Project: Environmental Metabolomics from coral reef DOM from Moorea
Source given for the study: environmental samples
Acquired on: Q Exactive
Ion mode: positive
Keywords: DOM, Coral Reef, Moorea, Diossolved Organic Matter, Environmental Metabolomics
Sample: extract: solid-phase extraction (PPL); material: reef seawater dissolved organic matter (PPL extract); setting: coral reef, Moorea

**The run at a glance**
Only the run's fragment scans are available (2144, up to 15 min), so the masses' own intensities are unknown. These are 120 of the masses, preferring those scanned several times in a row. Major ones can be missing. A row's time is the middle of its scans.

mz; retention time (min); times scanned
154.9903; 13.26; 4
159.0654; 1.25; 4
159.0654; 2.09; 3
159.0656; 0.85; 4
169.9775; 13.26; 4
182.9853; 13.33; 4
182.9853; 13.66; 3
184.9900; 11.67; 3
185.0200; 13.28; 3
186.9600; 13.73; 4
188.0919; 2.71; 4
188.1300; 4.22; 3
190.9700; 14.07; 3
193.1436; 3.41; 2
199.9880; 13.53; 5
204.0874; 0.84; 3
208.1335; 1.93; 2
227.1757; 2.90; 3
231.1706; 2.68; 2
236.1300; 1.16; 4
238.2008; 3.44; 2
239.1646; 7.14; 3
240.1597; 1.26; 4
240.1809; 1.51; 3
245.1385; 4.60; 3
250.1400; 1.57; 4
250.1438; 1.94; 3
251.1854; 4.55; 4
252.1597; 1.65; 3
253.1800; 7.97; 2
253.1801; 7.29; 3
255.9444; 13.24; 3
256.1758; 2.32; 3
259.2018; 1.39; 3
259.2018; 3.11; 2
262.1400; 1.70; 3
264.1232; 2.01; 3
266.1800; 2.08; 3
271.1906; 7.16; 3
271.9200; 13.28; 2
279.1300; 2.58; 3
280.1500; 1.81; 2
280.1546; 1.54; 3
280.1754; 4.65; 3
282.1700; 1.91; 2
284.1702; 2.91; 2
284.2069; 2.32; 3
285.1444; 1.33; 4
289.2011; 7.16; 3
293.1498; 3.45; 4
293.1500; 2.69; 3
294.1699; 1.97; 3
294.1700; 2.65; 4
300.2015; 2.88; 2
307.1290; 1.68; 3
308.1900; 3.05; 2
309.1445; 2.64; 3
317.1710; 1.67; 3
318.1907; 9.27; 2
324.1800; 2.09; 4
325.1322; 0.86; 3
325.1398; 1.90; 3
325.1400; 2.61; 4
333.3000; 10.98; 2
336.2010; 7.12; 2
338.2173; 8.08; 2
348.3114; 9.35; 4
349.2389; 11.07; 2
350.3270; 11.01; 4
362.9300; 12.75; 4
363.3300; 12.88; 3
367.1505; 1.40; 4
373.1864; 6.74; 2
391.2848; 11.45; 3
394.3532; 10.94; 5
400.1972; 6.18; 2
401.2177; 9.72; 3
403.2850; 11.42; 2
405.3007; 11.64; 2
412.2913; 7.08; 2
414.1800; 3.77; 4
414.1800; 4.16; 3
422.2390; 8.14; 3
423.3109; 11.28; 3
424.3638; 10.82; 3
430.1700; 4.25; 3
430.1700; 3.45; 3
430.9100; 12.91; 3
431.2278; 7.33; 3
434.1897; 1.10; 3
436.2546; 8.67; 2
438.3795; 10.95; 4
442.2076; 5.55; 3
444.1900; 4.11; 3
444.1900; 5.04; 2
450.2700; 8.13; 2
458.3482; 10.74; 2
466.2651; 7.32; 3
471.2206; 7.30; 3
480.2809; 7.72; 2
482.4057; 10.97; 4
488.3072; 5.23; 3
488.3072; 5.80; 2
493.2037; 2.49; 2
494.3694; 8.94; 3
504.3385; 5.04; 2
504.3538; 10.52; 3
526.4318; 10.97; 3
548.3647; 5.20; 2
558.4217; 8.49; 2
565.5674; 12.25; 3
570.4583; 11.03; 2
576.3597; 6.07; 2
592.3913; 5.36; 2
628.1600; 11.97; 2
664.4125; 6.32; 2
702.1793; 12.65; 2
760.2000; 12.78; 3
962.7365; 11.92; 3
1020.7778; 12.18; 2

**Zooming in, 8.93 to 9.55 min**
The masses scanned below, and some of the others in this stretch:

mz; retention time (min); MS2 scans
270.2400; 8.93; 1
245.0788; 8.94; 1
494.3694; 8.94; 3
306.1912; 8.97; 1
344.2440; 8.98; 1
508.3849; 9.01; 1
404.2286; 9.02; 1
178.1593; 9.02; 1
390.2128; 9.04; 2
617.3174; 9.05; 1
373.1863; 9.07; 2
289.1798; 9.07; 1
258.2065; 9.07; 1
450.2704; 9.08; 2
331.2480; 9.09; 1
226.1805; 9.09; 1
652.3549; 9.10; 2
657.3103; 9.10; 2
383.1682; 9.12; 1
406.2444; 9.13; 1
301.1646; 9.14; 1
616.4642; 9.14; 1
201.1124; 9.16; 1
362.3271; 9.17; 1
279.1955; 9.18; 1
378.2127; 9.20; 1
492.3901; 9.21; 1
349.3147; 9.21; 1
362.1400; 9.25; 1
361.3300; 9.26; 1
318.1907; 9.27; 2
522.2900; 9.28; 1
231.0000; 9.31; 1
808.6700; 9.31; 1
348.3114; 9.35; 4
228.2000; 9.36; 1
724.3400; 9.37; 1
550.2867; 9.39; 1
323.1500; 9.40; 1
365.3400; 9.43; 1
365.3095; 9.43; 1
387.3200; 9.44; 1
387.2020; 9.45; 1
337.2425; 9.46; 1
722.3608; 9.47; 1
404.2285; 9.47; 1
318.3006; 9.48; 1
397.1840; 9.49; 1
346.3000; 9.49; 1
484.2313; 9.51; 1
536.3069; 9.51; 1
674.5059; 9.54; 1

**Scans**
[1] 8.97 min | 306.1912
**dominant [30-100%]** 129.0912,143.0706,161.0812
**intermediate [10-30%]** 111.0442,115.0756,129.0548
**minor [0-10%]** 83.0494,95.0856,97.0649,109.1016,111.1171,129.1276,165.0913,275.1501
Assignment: C14H28NO6+; most likely C14H24O6 as [M+NH4]+. No structure assigned. (p = 0.99).
Fragment ions:
  m/z 83.0494 C5H7O+
  m/z 95.0856 C7H11+
  m/z 97.0649 C6H9O+
  m/z 111.0442 C6H7O2+
  m/z 111.1171 C8H15+ loss of C6H13NO6
  m/z 115.0756 C6H11O2+ loss of C8H17NO4
  m/z 129.0548 C6H9O3+ loss of C8H19NO3
  m/z 129.0912 C7H13O2+ loss of C7H15NO4
  m/z 129.1276 C8H17O+ loss of C6H11NO5
  m/z 143.0706 C7H11O3+ loss of C7H17NO3
  m/z 161.0812 C7H13O4+ loss of C7H15NO2
Possible structures for C14H24O6 [M+NH4]+ (probability):
  6-O-(6-methoxy-6-oxohexyl) 1-O-methyl hexanedioate, COC(=O)CCCCCOC(=O)CCCCC(=O)OC (12%)
  other (88%)

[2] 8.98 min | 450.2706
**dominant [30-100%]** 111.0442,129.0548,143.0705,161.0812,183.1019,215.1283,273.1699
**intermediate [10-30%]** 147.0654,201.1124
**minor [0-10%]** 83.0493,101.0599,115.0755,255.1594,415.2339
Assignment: C21H40NO9+; most likely C21H36O9 as [M+NH4]+. No structure assigned. (p = 0.98).
Fragment ions:
  m/z 101.0599 C5H9O2+
  m/z 111.0442 C6H7O2+
  m/z 115.0755 C6H11O2+
  m/z 129.0548 C6H9O3+
  m/z 143.0705 C7H11O3+
  m/z 147.0654 C6H11O4+
  m/z 161.0812 C7H13O4+
  m/z 183.1019 C10H15O3+
  m/z 201.1124 C10H17O4+
  m/z 215.1283 C11H19O4+
  m/z 255.1594 C14H23O4+ loss of C7H17NO5
  m/z 273.1699 C14H25O5+ loss of C7H15NO4
  m/z 415.2339 C21H35O8+ loss of H2O + NH3

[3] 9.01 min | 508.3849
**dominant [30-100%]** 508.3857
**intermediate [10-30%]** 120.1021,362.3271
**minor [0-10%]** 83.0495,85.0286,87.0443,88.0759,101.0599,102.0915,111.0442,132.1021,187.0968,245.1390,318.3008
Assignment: Precursor loses C6H10O4 to 362.3271. Ranked ion formulas (unconfirmed): C26H54NO8+ 0.80. Assuming C26H54NO8+: assigned ions: 362.3271 C20H44NO4+, 318.3008 C18H40NO3+, 245.1390 C12H21O5+, 187.0968 C9H15O4+, 111.0442 C6H7O2+, 101.0599 C5H9O2+, 87.0443 C4H7O2+, 85.0286 C4H5O2+, 83.0495 C5H7O+. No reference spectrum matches.

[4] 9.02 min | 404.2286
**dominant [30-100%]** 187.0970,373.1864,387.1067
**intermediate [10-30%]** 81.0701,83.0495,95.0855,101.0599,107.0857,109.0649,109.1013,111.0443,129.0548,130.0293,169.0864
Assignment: Best ion formula, uncertain: C19H34NO8+. (p = 0.75).
Fragment ions:
  m/z 81.0701 C6H9+
  m/z 83.0495 C5H7O+
  m/z 95.0855 C7H11+
  m/z 101.0599 C5H9O2+
  m/z 107.0857 C8H11+
  m/z 109.0649 C7H9O+
  m/z 109.1013 C8H13+
  m/z 111.0443 C6H7O2+
  m/z 129.0548 C6H9O3+
  m/z 169.0864 C9H13O3+
  m/z 187.0970 C9H15O4+
  m/z 373.1864 C18H29O8+ loss of CH5N

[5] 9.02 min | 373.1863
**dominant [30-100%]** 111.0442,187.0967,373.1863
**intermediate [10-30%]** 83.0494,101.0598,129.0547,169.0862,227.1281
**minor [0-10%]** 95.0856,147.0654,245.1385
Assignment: Composition C18H29O8+; not identified further. (p = 0.96).
Fragment ions:
  m/z 83.0494 C5H7O+
  m/z 101.0598 C5H9O2+
  m/z 111.0442 C6H7O2+
  m/z 129.0547 C6H9O3+
  m/z 169.0862 C9H13O3+
  m/z 187.0967 C9H15O4+ loss of C9H14O4
  m/z 227.1281 C12H19O4+ loss of C6H10O4
  m/z 245.1385 C12H21O5+ loss of C6H8O3
  m/z 373.1863 C18H29O8+ (precursor)

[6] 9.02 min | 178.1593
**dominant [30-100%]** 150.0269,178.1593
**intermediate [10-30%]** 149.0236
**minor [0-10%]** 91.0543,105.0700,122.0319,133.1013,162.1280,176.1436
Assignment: Composition C12H20N+; not identified further.

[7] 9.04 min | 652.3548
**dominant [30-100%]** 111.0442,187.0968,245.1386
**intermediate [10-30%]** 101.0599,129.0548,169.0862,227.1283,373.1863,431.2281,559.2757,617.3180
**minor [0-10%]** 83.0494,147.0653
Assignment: C30H54NO14+; most likely C30H50O14 as [M+NH4]+. No structure assigned. (p = 0.92).
Fragment ions:
  m/z 83.0494 C5H7O+
  m/z 101.0599 C5H9O2+
  m/z 111.0442 C6H7O2+
  m/z 129.0548 C6H9O3+
  m/z 169.0862 C9H13O3+
  m/z 187.0968 C9H15O4+
  m/z 227.1283 C12H19O4+
  m/z 245.1386 C12H21O5+
  m/z 373.1863 C18H29O8+
  m/z 431.2281 C21H35O9+
  m/z 559.2757 C27H43O12+
  m/z 617.3180 C30H49O13+ loss of H2O + NH3

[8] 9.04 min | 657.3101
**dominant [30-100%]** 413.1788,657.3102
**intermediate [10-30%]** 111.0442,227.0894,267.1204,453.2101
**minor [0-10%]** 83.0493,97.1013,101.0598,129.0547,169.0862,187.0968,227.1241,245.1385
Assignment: Elutes with scan 7, and the two masses fit one molecule, C30H50O14, as [M+NH4]+ there and [M+Na]+ here. The ion is then C30H50NaO14+.
Fragment ions:
  m/z 83.0493 C5H7O+
  m/z 97.1013 C7H13+
  m/z 101.0598 C5H9O2+
  m/z 111.0442 C6H7O2+
  m/z 129.0547 C6H9O3+
  m/z 169.0862 C9H13O3+
  m/z 187.0968 C9H15O4+
  m/z 227.0894 C9H16NaO5+
  m/z 245.1385 C12H21O5+
  m/z 267.1204 C12H20NaO5+
  m/z 413.1788 C18H30NaO9+
  m/z 453.2101 C21H34NaO9+
  m/z 657.3102 C30H50NaO14+ (precursor)

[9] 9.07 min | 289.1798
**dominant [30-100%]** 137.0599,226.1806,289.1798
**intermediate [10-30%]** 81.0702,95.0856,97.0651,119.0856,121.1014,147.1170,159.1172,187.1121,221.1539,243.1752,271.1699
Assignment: Best ion formula, uncertain: C18H25O3+. (p = 0.84).
Fragment ions:
  m/z 81.0702 C6H9+
  m/z 95.0856 C7H11+ loss of C11H14O3
  m/z 97.0651 C6H9O+ loss of C12H16O2
  m/z 119.0856 C9H11+ loss of C9H14O3
  m/z 121.1014 C9H13+ loss of C9H12O3
  m/z 137.0599 C8H9O2+ loss of C10H16O
  m/z 147.1170 C11H15+ loss of C7H10O3
  m/z 159.1172 C12H15+ loss of C6H10O3
  m/z 187.1121 C13H15O+ loss of C5H10O2
  m/z 221.1539 C14H21O2+ loss of C4H4O
  m/z 243.1752 C17H23O+ loss of CH2O2
  m/z 271.1699 C18H23O2+ loss of H2O
  m/z 289.1798 C18H25O3+ (precursor)

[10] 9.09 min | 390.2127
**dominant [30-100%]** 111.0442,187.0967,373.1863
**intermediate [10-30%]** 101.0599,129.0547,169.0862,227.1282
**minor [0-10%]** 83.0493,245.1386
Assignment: Composition C18H32NO8+; not identified further. (p = 1.00).
Fragment ions:
  m/z 83.0493 C5H7O+
  m/z 101.0599 C5H9O2+
  m/z 111.0442 C6H7O2+
  m/z 129.0547 C6H9O3+
  m/z 169.0862 C9H13O3+
  m/z 187.0967 C9H15O4+
  m/z 227.1282 C12H19O4+ loss of C6H13NO4
  m/z 245.1386 C12H21O5+ loss of C6H11NO3
  m/z 373.1863 C18H29O8+ loss of NH3

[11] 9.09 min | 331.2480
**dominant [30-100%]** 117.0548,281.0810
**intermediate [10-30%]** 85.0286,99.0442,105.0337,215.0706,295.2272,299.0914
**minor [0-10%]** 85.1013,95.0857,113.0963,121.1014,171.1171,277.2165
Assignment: Best ion formula, uncertain: C18H35O5+. (p = 0.66).
Fragment ions:
  m/z 85.0286 C4H5O2+
  m/z 85.1013 C6H13+
  m/z 95.0857 C7H11+
  m/z 99.0442 C5H7O2+
  m/z 105.0337 C7H5O+
  m/z 113.0963 C7H13O+
  m/z 117.0548 C5H9O3+
  m/z 121.1014 C9H13+
  m/z 171.1171 C13H15+
  m/z 277.2165 C18H29O2+ loss of 3 H2O
  m/z 295.2272 C18H31O3+ loss of 2 H2O

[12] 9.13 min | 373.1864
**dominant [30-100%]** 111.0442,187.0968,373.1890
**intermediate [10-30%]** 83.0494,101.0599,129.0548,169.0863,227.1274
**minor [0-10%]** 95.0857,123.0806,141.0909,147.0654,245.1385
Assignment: Composition C18H29O8+; not identified further. (p = 0.96).
Fragment ions:
  m/z 83.0494 C5H7O+
  m/z 95.0857 C7H11+
  m/z 101.0599 C5H9O2+
  m/z 111.0442 C6H7O2+
  m/z 129.0548 C6H9O3+
  m/z 147.0654 C6H11O4+
  m/z 169.0863 C9H13O3+
  m/z 187.0968 C9H15O4+ loss of C9H14O4
  m/z 227.1274 C12H19O4+ loss of C6H10O4
  m/z 245.1385 C12H21O5+ loss of C6H8O3
  m/z 373.1890 C18H29O8+ (precursor)

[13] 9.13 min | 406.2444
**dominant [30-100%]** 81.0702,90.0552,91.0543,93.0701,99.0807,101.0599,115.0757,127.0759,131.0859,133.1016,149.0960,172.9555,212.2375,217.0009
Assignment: Best ion formula, uncertain: C19H36NO8+. This scan alone may not settle the call. (p = 0.79).
Fragment ions:
  m/z 81.0702 C6H9+
  m/z 90.0552 C3H8NO2+
  m/z 91.0543 C7H7+
  m/z 93.0701 C7H9+
  m/z 99.0807 C6H11O+
  m/z 101.0599 C5H9O2+
  m/z 115.0757 C6H11O2+
  m/z 127.0759 C7H11O2+
  m/z 131.0859 C10H11+
  m/z 133.1016 C10H13+
  m/z 149.0960 C10H13O+
  m/z 212.2375 C14H30N+ loss of C5H6O8

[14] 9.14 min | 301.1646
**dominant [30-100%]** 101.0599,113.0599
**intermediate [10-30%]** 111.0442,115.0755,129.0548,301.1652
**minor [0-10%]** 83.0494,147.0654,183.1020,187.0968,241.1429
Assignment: Best ion formula, uncertain: C15H25O6+. (p = 0.53).
Fragment ions:
  m/z 101.0599 C5H9O2+
  m/z 111.0442 C6H7O2+ loss of C9H18O4
  m/z 113.0599 C6H9O2+ loss of C9H16O4
  m/z 115.0755 C6H11O2+ loss of C9H14O4
  m/z 129.0548 C6H9O3+ loss of C9H16O3
  m/z 147.0654 C6H11O4+ loss of C9H14O2
  m/z 183.1020 C10H15O3+ loss of C5H10O3
  m/z 187.0968 C9H15O4+ loss of C6H10O2
  m/z 301.1652 C15H25O6+ (precursor)

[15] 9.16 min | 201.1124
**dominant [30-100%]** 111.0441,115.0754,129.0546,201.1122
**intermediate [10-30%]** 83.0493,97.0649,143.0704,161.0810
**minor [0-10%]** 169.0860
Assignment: Composition C10H17O4+; not identified further. (p = 1.00).
Fragment ions:
  m/z 83.0493 C5H7O+ loss of C5H10O3
  m/z 97.0649 C6H9O+ loss of C4H8O3
  m/z 111.0441 C6H7O2+ loss of C4H10O2
  m/z 115.0754 C6H11O2+ loss of C4H6O2
  m/z 129.0546 C6H9O3+ loss of C4H8O
  m/z 143.0704 C7H11O3+ loss of C3H6O
  m/z 161.0810 C7H13O4+ loss of C3H4
  m/z 169.0860 C9H13O3+ loss of CH4O
  m/z 201.1122 C10H17O4+ (precursor)

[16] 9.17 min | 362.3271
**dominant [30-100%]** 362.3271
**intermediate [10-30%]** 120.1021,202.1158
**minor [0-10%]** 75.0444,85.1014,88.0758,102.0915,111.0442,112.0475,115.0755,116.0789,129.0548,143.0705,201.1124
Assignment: Best ion formula, uncertain: C20H44NO4+. This scan alone may not settle the call. (p = 0.70).
Fragment ions:
  m/z 75.0444 C3H7O2+
  m/z 85.1014 C6H13+
  m/z 88.0758 C4H10NO+
  m/z 102.0915 C5H12NO+
  m/z 111.0442 C6H7O2+
  m/z 115.0755 C6H11O2+
  m/z 120.1021 C5H14NO2+
  m/z 129.0548 C6H9O3+
  m/z 143.0705 C7H11O3+
  m/z 362.3271 C20H44NO4+ (precursor)
Possible structures for C20H44NO4 [M]+ (probability):
  CCCCCCCCCCCCOCC(O)C[N+](C)(CCO)CCO (24%)
  other (76%)

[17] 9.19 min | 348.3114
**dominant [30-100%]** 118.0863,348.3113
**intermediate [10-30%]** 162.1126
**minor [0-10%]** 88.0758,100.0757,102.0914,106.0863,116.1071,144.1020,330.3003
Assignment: C19H42NO4+; most likely C19H41NO4 as [M+H]+. No structure assigned. (p = 0.99). Likely class: Organooxygen compounds.
Fragment ions:
  m/z 88.0758 C4H10NO+
  m/z 100.0757 C5H10NO+
  m/z 102.0914 C5H12NO+
  m/z 118.0863 C5H12NO2+
  m/z 144.1020 C7H14NO2+
  m/z 162.1126 C7H16NO3+ loss of C12H26O
  m/z 330.3003 C19H40NO3+ loss of H2O
  m/z 348.3113 C19H42NO4+ (precursor)
Possible structures for C19H41NO4 [M+H]+ (probability):
  1-[bis(2-hydroxyethyl)amino]-3-dodecoxypropan-2-ol, CCCCCCCCCCCCOCC(O)CN(CCO)CCO (47%)
  other (53%)

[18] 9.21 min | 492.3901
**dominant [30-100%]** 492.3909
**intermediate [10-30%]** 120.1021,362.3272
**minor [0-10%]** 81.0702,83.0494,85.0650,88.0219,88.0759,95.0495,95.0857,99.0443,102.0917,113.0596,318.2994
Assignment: C26H54NO7+; most likely C26H54NO7 as [M]+. No structure assigned. (p = 0.77).
Fragment ions:
  m/z 81.0702 C6H9+
  m/z 83.0494 C5H7O+
  m/z 85.0650 C5H9O+
  m/z 88.0759 C4H10NO+
  m/z 95.0495 C6H7O+
  m/z 95.0857 C7H11+
  m/z 99.0443 C5H7O2+
  m/z 102.0917 C5H12NO+
  m/z 113.0596 C6H9O2+
  m/z 120.1021 C5H14NO2+
  m/z 318.2994 C18H40NO3+ loss of C8H14O4
  m/z 362.3272 C20H44NO4+ loss of C6H10O3
  m/z 492.3909 C26H54NO7+ (precursor)

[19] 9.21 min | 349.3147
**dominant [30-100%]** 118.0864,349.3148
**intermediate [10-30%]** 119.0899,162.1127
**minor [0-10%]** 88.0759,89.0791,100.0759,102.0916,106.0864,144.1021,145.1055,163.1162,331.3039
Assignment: C19H42NO4+; most likely C19H41NO4 as [M+H]+. No structure assigned. What was isolated is the M+1 isotope of that ion. (p = 0.91)

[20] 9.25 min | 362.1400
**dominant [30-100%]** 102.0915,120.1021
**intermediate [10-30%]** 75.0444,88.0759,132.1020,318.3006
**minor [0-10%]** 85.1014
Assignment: Fragments with one fitting formula: 132.1020 C6H14NO2+, 120.1021 C5H14NO2+, 102.0915 C5H12NO+, 88.0759 C4H10NO+, 75.0444 C3H7O2+. Ranked ion formulas (unconfirmed): C22H20NO4+ 0.28. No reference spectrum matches.

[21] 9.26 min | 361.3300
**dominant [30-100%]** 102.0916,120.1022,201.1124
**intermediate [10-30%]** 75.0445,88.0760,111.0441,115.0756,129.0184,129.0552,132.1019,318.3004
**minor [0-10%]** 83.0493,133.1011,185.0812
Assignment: Fragments with one fitting formula: 133.1011 C10H13+, 132.1019 C6H14NO2+, 129.0552 C6H9O3+, 129.0184 C5H5O4+, 120.1022 C5H14NO2+, 115.0756 C6H11O2+, 111.0441 C6H7O2+, 102.0916 C5H12NO+, 88.0760 C4H10NO+, 83.0493 C5H7O+, 75.0445 C3H7O2+. No confident formula. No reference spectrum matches.

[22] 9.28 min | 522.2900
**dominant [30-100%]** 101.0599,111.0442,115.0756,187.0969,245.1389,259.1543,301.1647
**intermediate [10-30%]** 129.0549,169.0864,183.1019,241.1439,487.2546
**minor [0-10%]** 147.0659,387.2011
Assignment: C24H44NO11+; most likely C24H40O11 as [M+NH4]+. No structure assigned. (p = 0.91).
Fragment ions:
  m/z 101.0599 C5H9O2+
  m/z 111.0442 C6H7O2+
  m/z 115.0756 C6H11O2+
  m/z 129.0549 C6H9O3+
  m/z 147.0659 C6H11O4+
  m/z 169.0864 C9H13O3+
  m/z 183.1019 C10H15O3+
  m/z 187.0969 C9H15O4+
  m/z 241.1439 C13H21O4+
  m/z 245.1389 C12H21O5+
  m/z 259.1543 C13H23O5+
  m/z 301.1647 C15H25O6+
  m/z 387.2011 C19H31O8+ loss of C5H13NO3
  m/z 487.2546 C24H39O10+ loss of H2O + NH3

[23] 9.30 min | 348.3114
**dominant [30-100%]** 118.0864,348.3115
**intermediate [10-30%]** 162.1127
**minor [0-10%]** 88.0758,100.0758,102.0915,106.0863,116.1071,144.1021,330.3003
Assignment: C19H42NO4+; most likely C19H41NO4 as [M+H]+. No structure assigned. (p = 0.99). Likely class: Organooxygen compounds.
Fragment ions:
  m/z 88.0758 C4H10NO+
  m/z 100.0758 C5H10NO+
  m/z 102.0915 C5H12NO+
  m/z 118.0864 C5H12NO2+
  m/z 144.1021 C7H14NO2+
  m/z 162.1127 C7H16NO3+ loss of C12H26O
  m/z 330.3003 C19H40NO3+ loss of H2O
  m/z 348.3115 C19H42NO4+ (precursor)
Possible structures for C19H41NO4 [M+H]+ (probability):
  1-[bis(2-hydroxyethyl)amino]-3-dodecoxypropan-2-ol, CCCCCCCCCCCCOCC(O)CN(CCO)CCO (47%)
  other (53%)

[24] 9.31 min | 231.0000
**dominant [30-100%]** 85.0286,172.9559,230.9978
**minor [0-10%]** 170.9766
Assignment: C10H9Cl2O2+; most likely C10H8Cl2O2 as [M+H]+. No structure assigned. (p = 0.78).
Fragment ions:
  m/z 85.0286 C4H5O2+ loss of C6H4Cl2
  m/z 172.9559 C7H3Cl2O+ loss of C3H6O
  m/z 230.9978 C10H9Cl2O2+ (precursor)
Possible structures for C10H8Cl2O2 [M+H]+ (probability):
  1-(2,4-dichlorophenyl)butane-1,3-dione, CC(=O)CC(=O)c1ccc(Cl)cc1Cl (6%)
  1-(2,6-dichlorophenyl)butane-1,3-dione, CC(=O)CC(=O)c1c(Cl)cccc1Cl (5%)
  other (89%)

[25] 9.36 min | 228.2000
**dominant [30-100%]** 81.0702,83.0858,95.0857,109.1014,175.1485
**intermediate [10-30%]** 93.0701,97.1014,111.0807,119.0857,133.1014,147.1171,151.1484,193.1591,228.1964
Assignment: No confident formula. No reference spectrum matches.

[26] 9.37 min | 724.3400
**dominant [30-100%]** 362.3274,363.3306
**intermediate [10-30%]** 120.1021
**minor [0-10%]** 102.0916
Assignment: Best ion formula, uncertain: C32H54NO17+. This scan alone may not settle the call. (p = 0.89).
Fragment ions:
  m/z 362.3274 C20H44NO4+

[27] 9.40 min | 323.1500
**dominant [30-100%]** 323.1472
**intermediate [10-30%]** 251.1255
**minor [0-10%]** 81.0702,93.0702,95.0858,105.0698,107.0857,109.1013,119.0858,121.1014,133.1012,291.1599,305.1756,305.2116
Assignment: Fragments with one fitting formula: 133.1012 C10H13+, 121.1014 C9H13+, 119.0858 C9H11+, 109.1013 C8H13+, 107.0857 C8H11+, 105.0698 C8H9+, 95.0858 C7H11+, 93.0702 C7H9+, 81.0702 C6H9+. No confident formula. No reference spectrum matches.

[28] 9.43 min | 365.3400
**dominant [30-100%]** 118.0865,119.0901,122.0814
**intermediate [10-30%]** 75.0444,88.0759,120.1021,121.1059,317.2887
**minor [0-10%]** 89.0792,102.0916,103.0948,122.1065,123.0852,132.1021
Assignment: Fragments with one fitting formula: 132.1021 C6H14NO2+, 122.0814 C4H12NO3+, 120.1021 C5H14NO2+, 118.0865 C5H12NO2+, 102.0916 C5H12NO+, 88.0759 C4H10NO+, 75.0444 C3H7O2+. No confident formula. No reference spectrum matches.

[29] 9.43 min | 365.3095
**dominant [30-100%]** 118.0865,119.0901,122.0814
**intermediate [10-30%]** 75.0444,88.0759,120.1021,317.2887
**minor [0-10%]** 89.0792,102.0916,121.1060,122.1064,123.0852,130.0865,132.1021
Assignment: Best ion formula, uncertain: C19H42NO5+. What was isolated is the M+1 isotope of that ion. (p = 0.55)

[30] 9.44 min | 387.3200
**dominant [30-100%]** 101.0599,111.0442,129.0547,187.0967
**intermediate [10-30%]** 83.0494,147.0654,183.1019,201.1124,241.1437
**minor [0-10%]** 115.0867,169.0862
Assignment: Fragments with one fitting formula: 147.0654 C6H11O4+, 129.0547 C6H9O3+, 115.0867 C5H11N2O+, 111.0442 C6H7O2+, 101.0599 C5H9O2+, 83.0494 C5H7O+. No confident formula. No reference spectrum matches.

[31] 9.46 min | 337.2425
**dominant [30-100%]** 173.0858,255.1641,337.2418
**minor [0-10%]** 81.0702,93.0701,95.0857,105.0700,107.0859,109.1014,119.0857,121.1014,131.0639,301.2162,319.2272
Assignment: Best ion formula, uncertain: C18H33N4S+. (p = 0.54).
Fragment ions:
  m/z 81.0702 C6H9+
  m/z 131.0639 C5H11N2S+
  m/z 173.0858 C6H13N4S+ loss of C12H20
  m/z 255.1641 C12H23N4S+ loss of C6H10
  m/z 337.2418 C18H33N4S+ (precursor)

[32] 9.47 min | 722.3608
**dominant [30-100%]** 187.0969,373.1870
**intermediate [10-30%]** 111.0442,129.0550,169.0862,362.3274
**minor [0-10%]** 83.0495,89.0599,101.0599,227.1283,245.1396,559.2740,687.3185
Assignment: C33H56NO16+; most likely C33H52O16 as [M+NH4]+. No structure assigned. (p = 0.80).
Fragment ions:
  m/z 83.0495 C5H7O+
  m/z 89.0599 C4H9O2+
  m/z 101.0599 C5H9O2+
  m/z 111.0442 C6H7O2+
  m/z 129.0550 C6H9O3+
  m/z 169.0862 C9H13O3+
  m/z 187.0969 C9H15O4+
  m/z 362.3274 C20H44NO4+
  m/z 373.1870 C18H29O8+
  m/z 559.2740 C27H43O12+ loss of C6H13NO4

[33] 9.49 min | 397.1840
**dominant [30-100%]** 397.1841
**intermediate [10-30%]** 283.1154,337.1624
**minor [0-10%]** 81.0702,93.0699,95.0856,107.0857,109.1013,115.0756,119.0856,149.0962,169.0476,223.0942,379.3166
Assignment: C18H30NaO8+; most likely C18H30O8 as [M+Na]+. No structure assigned. (p = 0.98).
Fragment ions:
  m/z 93.0699 C7H9+
  m/z 95.0856 C7H11+
  m/z 107.0857 C8H11+
  m/z 109.1013 C8H13+
  m/z 115.0756 C6H11O2+
  m/z 119.0856 C9H11+
  m/z 149.0962 C10H13O+
  m/z 169.0476 C6H10NaO4+
  m/z 223.0942 C10H16NaO4+ loss of C8H14O4
  m/z 283.1154 C12H20NaO6+ loss of C6H10O2
  m/z 337.1624 C16H26NaO6+ loss of C2H4O2
  m/z 397.1841 C18H30NaO8+ (precursor)

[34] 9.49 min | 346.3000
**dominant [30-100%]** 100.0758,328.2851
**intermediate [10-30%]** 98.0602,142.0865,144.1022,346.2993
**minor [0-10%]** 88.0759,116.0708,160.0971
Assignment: Fragments with one fitting formula: 144.1022 C7H14NO2+, 142.0865 C7H12NO2+, 100.0758 C5H10NO+, 98.0602 C5H8NO+. No confident formula. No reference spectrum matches.

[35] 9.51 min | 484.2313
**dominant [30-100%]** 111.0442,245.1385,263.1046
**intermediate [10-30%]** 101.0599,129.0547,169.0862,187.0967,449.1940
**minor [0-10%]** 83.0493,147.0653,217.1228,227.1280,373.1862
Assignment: Precursor loses H2O + NH3 to 449.1940. Fragments with one fitting formula: 147.0653 C6H11O4+, 129.0547 C6H9O3+, 111.0442 C6H7O2+, 101.0599 C5H9O2+, 83.0493 C5H7O+. Ranked ion formulas (unconfirmed): C20H39NO10P+ 0.38; C25H35NNaO7+ 0.10. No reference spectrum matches.

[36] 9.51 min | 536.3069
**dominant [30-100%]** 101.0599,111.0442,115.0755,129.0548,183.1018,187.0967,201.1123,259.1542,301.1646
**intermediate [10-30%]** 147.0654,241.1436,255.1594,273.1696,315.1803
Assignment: C25H46NO11+; most likely C25H42O11 as [M+NH4]+. No structure assigned. (p = 0.99).
Fragment ions:
  m/z 101.0599 C5H9O2+
  m/z 111.0442 C6H7O2+
  m/z 115.0755 C6H11O2+
  m/z 129.0548 C6H9O3+
  m/z 147.0654 C6H11O4+
  m/z 183.1018 C10H15O3+
  m/z 187.0967 C9H15O4+
  m/z 201.1123 C10H17O4+
  m/z 241.1436 C13H21O4+
  m/z 255.1594 C14H23O4+
  m/z 259.1542 C13H23O5+
  m/z 273.1696 C14H25O5+
  m/z 301.1646 C15H25O6+
  m/z 315.1803 C16H27O6+

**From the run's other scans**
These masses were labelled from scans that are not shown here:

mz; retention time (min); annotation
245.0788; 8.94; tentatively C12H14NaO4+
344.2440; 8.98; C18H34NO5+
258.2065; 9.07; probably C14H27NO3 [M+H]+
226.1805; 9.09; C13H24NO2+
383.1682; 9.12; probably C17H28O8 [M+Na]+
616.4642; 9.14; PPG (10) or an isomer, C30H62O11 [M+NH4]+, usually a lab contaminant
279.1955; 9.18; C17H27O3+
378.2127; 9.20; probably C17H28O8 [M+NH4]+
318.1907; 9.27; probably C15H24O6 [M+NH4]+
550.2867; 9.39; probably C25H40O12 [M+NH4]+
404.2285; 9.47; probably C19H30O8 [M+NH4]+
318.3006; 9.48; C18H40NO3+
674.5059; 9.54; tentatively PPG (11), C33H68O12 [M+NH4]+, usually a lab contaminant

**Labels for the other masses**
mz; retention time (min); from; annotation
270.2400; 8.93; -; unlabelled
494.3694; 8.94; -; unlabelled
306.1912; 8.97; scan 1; probably C14H24O6 [M+NH4]+
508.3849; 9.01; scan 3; unlabelled
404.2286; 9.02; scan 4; tentatively C19H34NO8+
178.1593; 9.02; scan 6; probably C12H20N+
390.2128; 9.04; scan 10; C18H32NO8+
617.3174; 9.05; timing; probably [M+H-H2O]+ of the molecule that gives 652.3549 (C30H50O14)
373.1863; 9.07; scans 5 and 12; C18H29O8+
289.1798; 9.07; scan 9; tentatively C18H25O3+
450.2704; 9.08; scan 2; probably C21H36O9 [M+NH4]+
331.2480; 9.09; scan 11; tentatively C18H35O5+
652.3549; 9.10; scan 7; probably C30H50O14 [M+NH4]+
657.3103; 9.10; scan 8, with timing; probably [M+Na]+ of the molecule that gives 652.3549 (C30H50O14)
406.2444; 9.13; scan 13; tentatively C19H36NO8+
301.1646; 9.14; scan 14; tentatively C15H25O6+
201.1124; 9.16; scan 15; C10H17O4+
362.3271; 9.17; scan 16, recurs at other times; tentatively C20H44NO4+ (perhaps background, or a peak's tail)
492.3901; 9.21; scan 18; probably C26H54NO7 [M]+
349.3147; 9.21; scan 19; perhaps an isotope peak of C19H42NO4+
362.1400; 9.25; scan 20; unlabelled
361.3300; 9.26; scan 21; unlabelled
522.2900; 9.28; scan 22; probably C24H40O11 [M+NH4]+
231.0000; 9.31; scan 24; probably C10H8Cl2O2 [M+H]+
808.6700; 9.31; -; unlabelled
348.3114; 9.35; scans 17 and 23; probably C19H41NO4 [M+H]+
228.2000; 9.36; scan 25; unlabelled
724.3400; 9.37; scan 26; tentatively C32H54NO17+
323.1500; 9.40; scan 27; unlabelled
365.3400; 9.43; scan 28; unlabelled
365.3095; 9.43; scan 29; perhaps an isotope peak of C19H42NO5+
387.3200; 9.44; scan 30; unlabelled
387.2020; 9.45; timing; probably [M+H]+ of the molecule that gives 404.2285 (C19H30O8)
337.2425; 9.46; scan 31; tentatively C18H33N4S+
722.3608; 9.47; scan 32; probably C33H52O16 [M+NH4]+
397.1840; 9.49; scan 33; probably C18H30O8 [M+Na]+
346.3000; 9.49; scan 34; unlabelled
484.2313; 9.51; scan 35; unlabelled
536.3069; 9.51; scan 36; probably C25H42O11 [M+NH4]+

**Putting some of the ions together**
- At 9.10 min, 3 masses probably come from one molecule, C30H50O14: 652.3549 [M+NH4]+, 657.3103 [M+Na]+ and 617.3174 [M+H-H2O]+.
- At 9.47 min, 2 masses probably come from one molecule, C19H30O8: 404.2285 [M+NH4]+ and 387.2020 [M+H]+.